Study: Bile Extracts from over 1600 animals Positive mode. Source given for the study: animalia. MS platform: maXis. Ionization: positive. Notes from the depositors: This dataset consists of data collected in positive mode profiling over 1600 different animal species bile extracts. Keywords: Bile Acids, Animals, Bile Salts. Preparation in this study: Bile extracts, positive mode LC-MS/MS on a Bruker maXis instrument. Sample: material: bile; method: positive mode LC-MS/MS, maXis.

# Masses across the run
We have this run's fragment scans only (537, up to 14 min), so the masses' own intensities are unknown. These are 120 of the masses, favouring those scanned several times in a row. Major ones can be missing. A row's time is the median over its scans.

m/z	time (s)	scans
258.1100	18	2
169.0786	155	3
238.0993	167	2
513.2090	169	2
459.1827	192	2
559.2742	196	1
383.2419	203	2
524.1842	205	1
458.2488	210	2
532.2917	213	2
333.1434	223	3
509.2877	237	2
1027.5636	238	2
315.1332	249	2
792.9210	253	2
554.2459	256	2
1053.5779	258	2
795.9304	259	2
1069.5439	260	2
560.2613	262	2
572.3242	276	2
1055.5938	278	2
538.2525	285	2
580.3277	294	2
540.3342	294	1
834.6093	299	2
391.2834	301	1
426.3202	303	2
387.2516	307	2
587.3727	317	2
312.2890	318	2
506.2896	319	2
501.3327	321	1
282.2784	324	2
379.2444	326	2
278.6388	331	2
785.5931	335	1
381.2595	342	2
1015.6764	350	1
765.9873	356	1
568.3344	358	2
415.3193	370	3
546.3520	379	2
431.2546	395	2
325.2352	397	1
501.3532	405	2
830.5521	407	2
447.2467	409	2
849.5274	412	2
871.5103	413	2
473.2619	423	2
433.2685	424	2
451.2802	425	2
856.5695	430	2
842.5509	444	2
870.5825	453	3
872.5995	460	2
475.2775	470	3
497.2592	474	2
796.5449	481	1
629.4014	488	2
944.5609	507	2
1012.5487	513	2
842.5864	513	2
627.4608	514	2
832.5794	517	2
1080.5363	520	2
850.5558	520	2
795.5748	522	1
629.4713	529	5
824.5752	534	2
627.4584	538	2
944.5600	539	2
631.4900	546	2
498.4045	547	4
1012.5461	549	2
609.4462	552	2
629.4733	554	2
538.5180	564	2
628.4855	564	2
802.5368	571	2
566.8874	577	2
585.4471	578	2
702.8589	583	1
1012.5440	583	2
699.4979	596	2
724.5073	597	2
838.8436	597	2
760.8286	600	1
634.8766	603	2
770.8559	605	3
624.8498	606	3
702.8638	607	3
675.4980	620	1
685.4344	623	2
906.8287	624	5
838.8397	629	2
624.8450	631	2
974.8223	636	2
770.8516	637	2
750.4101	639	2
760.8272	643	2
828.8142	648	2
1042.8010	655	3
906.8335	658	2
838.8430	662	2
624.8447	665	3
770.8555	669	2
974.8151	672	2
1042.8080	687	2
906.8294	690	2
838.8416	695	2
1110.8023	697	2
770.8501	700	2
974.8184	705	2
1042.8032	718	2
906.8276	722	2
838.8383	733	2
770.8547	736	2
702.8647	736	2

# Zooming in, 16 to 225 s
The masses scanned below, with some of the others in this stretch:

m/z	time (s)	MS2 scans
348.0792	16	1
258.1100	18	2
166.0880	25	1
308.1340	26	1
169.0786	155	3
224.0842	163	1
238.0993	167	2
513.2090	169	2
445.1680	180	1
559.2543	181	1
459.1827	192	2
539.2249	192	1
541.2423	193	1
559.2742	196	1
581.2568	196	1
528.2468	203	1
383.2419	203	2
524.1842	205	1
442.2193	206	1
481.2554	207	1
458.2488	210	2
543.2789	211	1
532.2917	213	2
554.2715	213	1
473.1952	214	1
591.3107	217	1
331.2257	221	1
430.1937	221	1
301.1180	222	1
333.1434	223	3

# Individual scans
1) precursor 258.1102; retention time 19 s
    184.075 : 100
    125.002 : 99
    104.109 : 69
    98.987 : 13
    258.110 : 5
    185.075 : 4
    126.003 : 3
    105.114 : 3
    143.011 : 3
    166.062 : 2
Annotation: The ion is C8H21NO6P+. (p = 1.00). Likely class: Glycerophospholipids.
Assigned peaks: 258.110 precursor; 184.075 C5H15NO4P+ (C3H6O2 lost); 125.002 C2H6O4P+

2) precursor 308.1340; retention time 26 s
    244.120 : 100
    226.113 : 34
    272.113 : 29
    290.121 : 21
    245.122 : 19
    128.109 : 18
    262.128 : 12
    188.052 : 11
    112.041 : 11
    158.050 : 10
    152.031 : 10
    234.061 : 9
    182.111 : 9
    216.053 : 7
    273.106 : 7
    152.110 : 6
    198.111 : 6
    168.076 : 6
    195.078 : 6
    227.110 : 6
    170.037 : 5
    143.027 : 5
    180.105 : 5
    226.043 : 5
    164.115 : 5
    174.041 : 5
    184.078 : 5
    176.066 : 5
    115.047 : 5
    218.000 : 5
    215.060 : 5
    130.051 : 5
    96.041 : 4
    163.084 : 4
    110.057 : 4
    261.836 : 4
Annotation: The ion is C12H22NO8+. This scan alone may not settle the call. (p = 0.91).
Assigned peaks: 272.113 C12H18NO6+ (2 H2O lost); 262.128 C11H20NO6+ (CH2O2 lost); 244.120 C11H18NO5+ (CH2O2 + H2O lost); 234.061 C8H12NO7+ (C4H10O lost); 174.041 C6H8NO5+; 130.051 C5H8NO3+; 128.109 C7H14NO+; 112.041 C5H6NO2+

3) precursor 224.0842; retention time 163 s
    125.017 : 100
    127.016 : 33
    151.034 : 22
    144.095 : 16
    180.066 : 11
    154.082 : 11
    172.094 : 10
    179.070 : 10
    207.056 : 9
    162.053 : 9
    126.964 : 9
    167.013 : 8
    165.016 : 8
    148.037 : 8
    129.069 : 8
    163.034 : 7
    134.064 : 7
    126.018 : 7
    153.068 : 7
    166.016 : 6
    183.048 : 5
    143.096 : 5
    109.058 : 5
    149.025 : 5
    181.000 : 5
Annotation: The ion is C12H15ClNO+. (p = 0.97). Likely class: Benzene and substituted derivatives. This scan alone may not settle the call.
Assigned peaks: 207.056 C12H12ClO+ (NH3 lost); 129.069 C10H9+ (C2H6ClNO lost); 125.017 C7H6Cl+ (C5H9NO lost)

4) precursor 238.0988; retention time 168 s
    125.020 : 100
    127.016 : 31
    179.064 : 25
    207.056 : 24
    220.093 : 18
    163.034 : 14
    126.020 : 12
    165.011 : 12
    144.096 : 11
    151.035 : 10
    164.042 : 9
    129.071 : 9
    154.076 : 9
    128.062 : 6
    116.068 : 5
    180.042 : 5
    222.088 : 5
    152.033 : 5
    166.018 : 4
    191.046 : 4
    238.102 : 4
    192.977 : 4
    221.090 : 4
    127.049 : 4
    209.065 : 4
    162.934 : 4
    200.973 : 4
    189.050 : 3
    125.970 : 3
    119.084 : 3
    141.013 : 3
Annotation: The ion is C13H17ClNO+. This scan alone may not settle the call. Some main peaks are unassigned, so the spectrum may be mixed.

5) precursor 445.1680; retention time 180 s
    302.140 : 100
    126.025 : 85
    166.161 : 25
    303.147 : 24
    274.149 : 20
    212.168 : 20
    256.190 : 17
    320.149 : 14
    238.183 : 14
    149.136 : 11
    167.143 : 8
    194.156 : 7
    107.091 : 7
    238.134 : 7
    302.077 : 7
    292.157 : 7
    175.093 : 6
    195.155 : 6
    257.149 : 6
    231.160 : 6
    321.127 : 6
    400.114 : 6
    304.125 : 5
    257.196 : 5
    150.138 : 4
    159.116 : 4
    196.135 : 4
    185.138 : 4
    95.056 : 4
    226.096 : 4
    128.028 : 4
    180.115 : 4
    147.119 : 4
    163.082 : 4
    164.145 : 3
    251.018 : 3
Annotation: Likely formula C16H32N2O8S2 ([M+H]+, ion C16H33N2O8S2+). (p = 0.88). Likely class: Fatty Acyls.
Structure candidates for C16H32N2O8S2 [M+H]+, most likely first: 20% O=C(CCCCCCCCCCC(=O)NCCS(=O)(=O)O)NCCS(=O)(=O)O (in silico); 80% none of these
Assigned peaks: 400.114 C14H26NO8S2+ (C2H7N lost); 321.127 C12H21N2O8+; 304.125 C13H22NO5S+; 302.140 C14H24NO4S+; 302.077 C9H20NO6S2+; 292.157 C13H26NO4S+; 274.149 C13H24NO3S+; 257.149 C12H21N2O4+; 256.190 C14H26NO3+; 238.183 C14H24NO2+; 231.160 C12H23O4+; 196.135 C11H18NO2+; 194.156 C12H20NO+; 167.143 C11H19O+; 166.161 C11H20N+

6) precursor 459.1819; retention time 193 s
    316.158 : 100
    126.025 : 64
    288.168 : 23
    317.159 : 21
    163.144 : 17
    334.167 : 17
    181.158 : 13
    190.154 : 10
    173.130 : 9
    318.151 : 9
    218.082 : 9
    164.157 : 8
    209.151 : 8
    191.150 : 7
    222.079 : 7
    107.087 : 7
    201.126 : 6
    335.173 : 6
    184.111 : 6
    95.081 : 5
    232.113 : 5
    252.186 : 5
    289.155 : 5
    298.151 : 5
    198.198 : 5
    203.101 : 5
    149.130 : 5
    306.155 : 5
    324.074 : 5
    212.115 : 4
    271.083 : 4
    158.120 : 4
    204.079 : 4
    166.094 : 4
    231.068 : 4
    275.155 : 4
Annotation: Likely formula C17H34N2O8S2 ([M+H]+, ion C17H35N2O8S2+). This scan alone may not settle the call. (p = 0.87).
Structure candidates for C17H34N2O8S2 [M+H]+, most likely first: 16% O=C(CCCCCCCCCCCC(=O)NCCS(=O)(=O)O)NCCS(=O)(=O)O (in silico); 84% none of these
Assigned peaks: 334.167 C15H28NO5S+; 324.074 C11H18NO8S+; 316.158 C15H26NO4S+; 289.155 C16H21N2O3+; 271.083 C9H19O7S+; 232.113 C17H14N+; 218.082 C12H12NO3+; 212.115 C7H18NO6+; 209.151 C8H21N2O4+; 201.126 C9H17N2O3+; 181.158 C12H21O+; 173.130 C8H17N2O2+; 163.144 C7H19N2O2+; 149.130 C6H17N2O2+; 107.087 C8H11+

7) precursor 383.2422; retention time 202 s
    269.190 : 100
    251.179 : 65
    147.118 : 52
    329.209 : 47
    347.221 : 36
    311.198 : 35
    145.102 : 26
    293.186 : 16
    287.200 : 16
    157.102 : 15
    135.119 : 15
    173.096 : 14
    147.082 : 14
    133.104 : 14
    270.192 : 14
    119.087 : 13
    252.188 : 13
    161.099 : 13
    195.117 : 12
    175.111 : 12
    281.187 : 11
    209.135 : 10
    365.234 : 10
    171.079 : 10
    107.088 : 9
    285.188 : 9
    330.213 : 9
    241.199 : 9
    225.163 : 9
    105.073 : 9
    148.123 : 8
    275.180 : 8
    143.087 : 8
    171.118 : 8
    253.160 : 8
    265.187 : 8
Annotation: Likely formula C21H34O6 ([M+H]+, ion C21H35O6+). (p = 0.92).
Assigned peaks: 365.234 C21H33O5+ (H2O lost); 347.221 C21H31O4+ (2 H2O lost); 287.200 C19H27O2+; 285.188 C19H25O2+; 269.190 C19H25O+; 253.160 C18H21O+; 251.179 C19H23+; 209.135 C16H17+; 195.117 C15H15+; 175.111 C12H15O+; 173.096 C12H13O+; 171.118 C13H15+; 157.102 C12H13+; 147.118 C11H15+; 147.082 C10H11O+; 145.102 C11H13+; 143.087 C11H11+; 119.087 C9H11+

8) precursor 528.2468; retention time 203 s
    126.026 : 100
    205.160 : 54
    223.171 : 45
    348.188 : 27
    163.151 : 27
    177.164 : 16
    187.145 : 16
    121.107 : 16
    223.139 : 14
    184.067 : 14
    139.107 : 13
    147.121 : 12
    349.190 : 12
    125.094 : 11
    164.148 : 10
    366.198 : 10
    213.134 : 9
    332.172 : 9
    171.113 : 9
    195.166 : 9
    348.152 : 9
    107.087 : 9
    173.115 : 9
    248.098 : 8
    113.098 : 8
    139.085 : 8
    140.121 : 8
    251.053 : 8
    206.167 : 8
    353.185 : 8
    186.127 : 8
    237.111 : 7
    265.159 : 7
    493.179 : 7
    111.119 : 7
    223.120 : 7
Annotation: Precursor loses C6H12O6 to 348.188. Low-mass fragments fit 113.098 C7H13O+, 107.087 C8H11+.

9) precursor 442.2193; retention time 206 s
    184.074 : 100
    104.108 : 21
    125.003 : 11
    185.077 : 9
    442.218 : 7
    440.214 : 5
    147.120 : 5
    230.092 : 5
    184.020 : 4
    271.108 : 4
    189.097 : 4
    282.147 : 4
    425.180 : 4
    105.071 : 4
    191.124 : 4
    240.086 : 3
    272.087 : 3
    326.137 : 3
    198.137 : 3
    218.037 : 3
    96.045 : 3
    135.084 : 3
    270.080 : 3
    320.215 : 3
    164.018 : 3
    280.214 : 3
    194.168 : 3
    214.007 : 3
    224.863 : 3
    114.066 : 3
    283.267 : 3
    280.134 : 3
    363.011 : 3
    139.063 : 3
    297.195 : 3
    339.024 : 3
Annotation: Ion formula probably C18H37NO9P+. (p = 0.69). Likely class: Glycerophospholipids.
Structure candidates for C18H36NO9P [M+H]+, most likely first: 13% CC(=O)OC(COCCCCCCCC(=O)O)COP(=O)([O-])OCC[N+](C)(C)C; 87% none of these
Assigned peaks: 184.074 C5H15NO4P+; 104.108 C5H14NO+

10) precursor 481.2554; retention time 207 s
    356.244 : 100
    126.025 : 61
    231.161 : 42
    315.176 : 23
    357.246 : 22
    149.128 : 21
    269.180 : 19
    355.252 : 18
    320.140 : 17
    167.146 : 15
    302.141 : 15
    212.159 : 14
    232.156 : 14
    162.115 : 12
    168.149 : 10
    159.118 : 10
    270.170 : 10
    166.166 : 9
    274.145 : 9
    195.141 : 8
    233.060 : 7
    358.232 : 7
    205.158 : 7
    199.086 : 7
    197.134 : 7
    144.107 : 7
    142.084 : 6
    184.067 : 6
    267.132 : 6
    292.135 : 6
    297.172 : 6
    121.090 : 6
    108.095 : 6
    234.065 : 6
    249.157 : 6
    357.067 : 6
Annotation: Likely formula C21H40N2O8S ([M+H]+, ion C21H41N2O8S+). This scan alone may not settle the call. (p = 0.83).
Structure candidates for C21H40N2O8S [M+H]+, most likely first: 18% C[N+](C)(C)CC(CC(=O)[O-])OC(=O)CCCCCCCCCCC(=O)NCCS(=O)(=O)O (in silico); 82% none of these
Assigned peaks: 356.244 C19H34NO5+; 355.252 C20H35O5+; 302.141 C14H24NO4S+; 270.170 C14H24NO4+; 232.156 C11H22NO4+; 231.161 C12H23O4+; 199.086 C12H11N2O+; 197.134 C15H17+; 195.141 C12H19O2+; 159.118 C12H15+; 149.128 C6H17N2O2+

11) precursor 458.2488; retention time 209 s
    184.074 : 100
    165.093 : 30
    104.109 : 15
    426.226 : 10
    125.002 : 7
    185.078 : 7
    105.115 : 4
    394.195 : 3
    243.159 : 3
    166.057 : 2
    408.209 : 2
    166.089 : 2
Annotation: Ion formula probably C19H41NO9P+. (p = 0.51).
Assigned peaks: 426.226 C18H37NO8P+ (CH4O lost); 184.074 C5H15NO4P+; 165.093 C10H13O2+; 125.002 C2H6O4P+; 104.109 C5H14NO+

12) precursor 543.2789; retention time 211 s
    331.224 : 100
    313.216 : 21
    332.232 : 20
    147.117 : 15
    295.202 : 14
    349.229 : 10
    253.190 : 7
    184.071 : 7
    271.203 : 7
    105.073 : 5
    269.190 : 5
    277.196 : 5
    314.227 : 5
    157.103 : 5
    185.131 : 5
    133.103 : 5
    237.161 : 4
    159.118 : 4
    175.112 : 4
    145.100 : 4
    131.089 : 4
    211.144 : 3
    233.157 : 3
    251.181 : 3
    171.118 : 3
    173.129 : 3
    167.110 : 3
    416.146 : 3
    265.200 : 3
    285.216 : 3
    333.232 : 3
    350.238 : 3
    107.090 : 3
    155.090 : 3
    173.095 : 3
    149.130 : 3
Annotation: Ion formula probably C27H43O11+. This scan alone may not settle the call.

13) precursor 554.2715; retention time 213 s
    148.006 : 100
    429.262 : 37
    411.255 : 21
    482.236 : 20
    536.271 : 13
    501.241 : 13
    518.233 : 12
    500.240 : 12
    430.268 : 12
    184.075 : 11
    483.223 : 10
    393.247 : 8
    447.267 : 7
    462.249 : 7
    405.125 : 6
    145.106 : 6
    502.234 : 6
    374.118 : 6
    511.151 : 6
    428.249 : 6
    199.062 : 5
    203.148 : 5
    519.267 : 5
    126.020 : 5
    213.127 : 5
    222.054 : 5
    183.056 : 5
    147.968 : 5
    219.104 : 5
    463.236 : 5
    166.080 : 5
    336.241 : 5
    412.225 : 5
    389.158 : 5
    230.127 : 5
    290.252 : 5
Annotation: Ion formula probably C26H45NNaO8S+. (p = 0.81). Likely class: Steroids and steroid derivatives.
Assigned peaks: 536.271 C26H43NNaO7S+ (H2O lost); 429.262 C24H38NaO5+; 203.148 C11H23OS+; 148.006 C4H6NO3S+; 147.968 CH3NNaO4S+; 145.106 C8H17S+; 126.020 C5H4NO3+

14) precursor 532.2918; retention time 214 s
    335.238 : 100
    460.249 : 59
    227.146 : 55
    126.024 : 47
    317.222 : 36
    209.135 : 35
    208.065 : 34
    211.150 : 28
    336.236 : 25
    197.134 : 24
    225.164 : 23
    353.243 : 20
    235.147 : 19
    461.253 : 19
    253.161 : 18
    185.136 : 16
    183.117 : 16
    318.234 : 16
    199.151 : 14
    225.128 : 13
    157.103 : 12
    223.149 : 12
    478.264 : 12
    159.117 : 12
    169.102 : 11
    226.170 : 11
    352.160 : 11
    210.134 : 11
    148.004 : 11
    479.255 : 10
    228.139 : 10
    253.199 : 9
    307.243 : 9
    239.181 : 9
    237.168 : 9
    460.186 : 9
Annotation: Likely formula C26H45NO8S ([M+H]+, ion C26H46NO8S+). (p = 0.96). Likely class: Steroids and steroid derivatives.
Structure candidates for C26H45NO8S [M+H]+, most likely first: 4% CC(CCC(=O)NCCS(=O)(=O)O)C1CCC2(O)C3C(O)CC4CC(O)CC(O)C4(C)C3CCC12C; 3% CC(CCC(=O)NCCS(=O)(=O)O)C1CCC2C3C(O)C(O)C4CC(O)CCC4(C)C3CC(O)C12C (in silico); 3% CC(CCC(=O)NCCS(=O)(=O)O)C1CCC2C3C(O)CC4CC(O)CC(O)C4(C)C3CC(O)C12C (in silico); 90% none of these
Assigned peaks: 478.264 C26H40NO5S+ (3 H2O lost); 307.243 C23H31+; 253.199 C16H29S+; 239.181 C18H23+; 237.168 C15H25S+; 235.147 C18H19+; 228.139 C15H18NO+; 225.164 C17H21+; 225.128 C16H17O+; 223.149 C17H19+; 208.065 C7H14NO4S+; 197.134 C15H17+; 185.136 C11H21S+; 183.117 C14H15+; 169.102 C13H13+; 159.117 C12H15+; 157.103 C12H13+; 126.024 C2H8NO3S+

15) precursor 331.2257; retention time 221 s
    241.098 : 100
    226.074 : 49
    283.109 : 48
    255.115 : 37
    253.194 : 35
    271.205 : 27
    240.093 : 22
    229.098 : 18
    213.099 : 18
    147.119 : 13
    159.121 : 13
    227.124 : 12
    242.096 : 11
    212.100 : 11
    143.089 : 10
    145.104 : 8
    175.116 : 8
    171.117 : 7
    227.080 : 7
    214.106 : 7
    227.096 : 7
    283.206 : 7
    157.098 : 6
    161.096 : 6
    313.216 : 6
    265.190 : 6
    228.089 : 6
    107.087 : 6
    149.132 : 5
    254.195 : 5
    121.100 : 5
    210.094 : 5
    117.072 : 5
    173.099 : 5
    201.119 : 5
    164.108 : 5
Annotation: Likely metal adduct ion. (p = 0.57)

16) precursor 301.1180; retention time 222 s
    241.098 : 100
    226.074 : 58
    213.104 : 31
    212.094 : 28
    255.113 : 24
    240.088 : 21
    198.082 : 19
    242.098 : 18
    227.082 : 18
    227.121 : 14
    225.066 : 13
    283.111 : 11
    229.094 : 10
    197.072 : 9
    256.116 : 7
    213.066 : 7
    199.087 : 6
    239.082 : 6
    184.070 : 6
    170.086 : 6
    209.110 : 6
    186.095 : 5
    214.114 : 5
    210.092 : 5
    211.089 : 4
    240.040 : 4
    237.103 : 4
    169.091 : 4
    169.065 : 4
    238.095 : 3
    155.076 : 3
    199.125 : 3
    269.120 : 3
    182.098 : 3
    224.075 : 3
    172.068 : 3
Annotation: Likely formula C16H16N2O4 ([M+H]+, ion C16H17N2O4+). (p = 0.76).
Assigned peaks: 283.111 C16H15N2O3+ (H2O lost); 255.113 C15H15N2O2+ (CH2O2 lost); 241.098 C14H13N2O2+ (C2H4O2 lost); 239.082 C14H11N2O2+ (C2H6O2 lost); 237.103 C15H13N2O+ (CH2O2 + H2O lost); 227.121 C14H15N2O+ (C2H2O3 lost); 227.082 C13H11N2O2+ (C3H6O2 lost); 225.066 C13H9N2O2+ (C3H8O2 lost); 213.104 C13H13N2O+ (C3H4O3 lost); 213.066 C12H9N2O2+ (C4H8O2 lost); 212.094 C10H14NO4+ (C6H3N lost); 211.089 C13H11N2O+ (C3H6O3 lost); 210.092 C14H12NO+ (C2H5NO3 lost); 209.110 C14H13N2+ (C2H4O4 lost); 197.072 C12H9N2O+

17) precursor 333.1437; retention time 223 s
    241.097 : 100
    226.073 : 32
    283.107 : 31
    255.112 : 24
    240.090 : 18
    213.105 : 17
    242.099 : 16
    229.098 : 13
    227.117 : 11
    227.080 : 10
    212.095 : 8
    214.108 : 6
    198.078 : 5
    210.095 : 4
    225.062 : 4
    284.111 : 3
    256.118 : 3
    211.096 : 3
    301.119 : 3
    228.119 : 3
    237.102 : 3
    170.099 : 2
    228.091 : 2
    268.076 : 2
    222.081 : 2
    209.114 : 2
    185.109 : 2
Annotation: Likely formula C17H20N2O5 ([M+H]+, ion C17H21N2O5+). (p = 0.94).
Assigned peaks: 283.107 C16H15N2O3+; 255.112 C15H15N2O2+ (C2H6O3 lost); 241.097 C14H13N2O2+ (C3H8O3 lost); 229.098 C13H13N2O2+; 227.117 C14H15N2O+; 226.073 C10H12NO5+; 213.105 C13H13N2O+; 198.078 C9H12NO4+

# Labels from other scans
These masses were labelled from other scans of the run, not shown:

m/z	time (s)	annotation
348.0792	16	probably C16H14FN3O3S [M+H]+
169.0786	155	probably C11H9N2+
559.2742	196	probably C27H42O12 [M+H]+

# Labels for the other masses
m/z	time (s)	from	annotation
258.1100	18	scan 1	C8H21NO6P+
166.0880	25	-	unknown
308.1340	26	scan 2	probably C12H22NO8+
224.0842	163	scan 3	probably C12H15ClNO+
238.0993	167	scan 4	probably C13H17ClNO+ (the spectrum may be mixed)
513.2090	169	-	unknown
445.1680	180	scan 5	probably C16H32N2O8S2 [M+H]+
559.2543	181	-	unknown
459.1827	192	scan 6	probably C17H34N2O8S2 [M+H]+
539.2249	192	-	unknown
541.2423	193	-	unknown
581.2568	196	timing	probably [M+Na]+ of the molecule that gives 559.2742 (C27H42O12)
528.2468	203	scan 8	unknown
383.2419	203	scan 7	probably C21H34O6 [M+H]+
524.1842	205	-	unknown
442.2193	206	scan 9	tentatively C18H37NO9P+
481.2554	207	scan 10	probably C21H40N2O8S [M+H]+
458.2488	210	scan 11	tentatively C19H41NO9P+
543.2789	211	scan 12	tentatively C27H43O11+
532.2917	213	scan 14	probably C26H45NO8S [M+H]+
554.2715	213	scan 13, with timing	probably [M+Na]+ of the molecule that gives 532.2917 (C26H45NO8S)
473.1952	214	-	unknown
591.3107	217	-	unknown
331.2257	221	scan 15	probably a metal adduct ion
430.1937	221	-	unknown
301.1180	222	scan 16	probably C16H16N2O4 [M+H]+
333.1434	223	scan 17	probably C17H20N2O5 [M+H]+

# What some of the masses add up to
- At 196 s, 2 masses probably come from one molecule, C27H42O12: 559.2742 [M+H]+ and 581.2568 [M+Na]+.
- At 213 s, 2 masses probably come from one molecule, C26H45NO8S: 532.2917 [M+H]+ and 554.2715 [M+Na]+.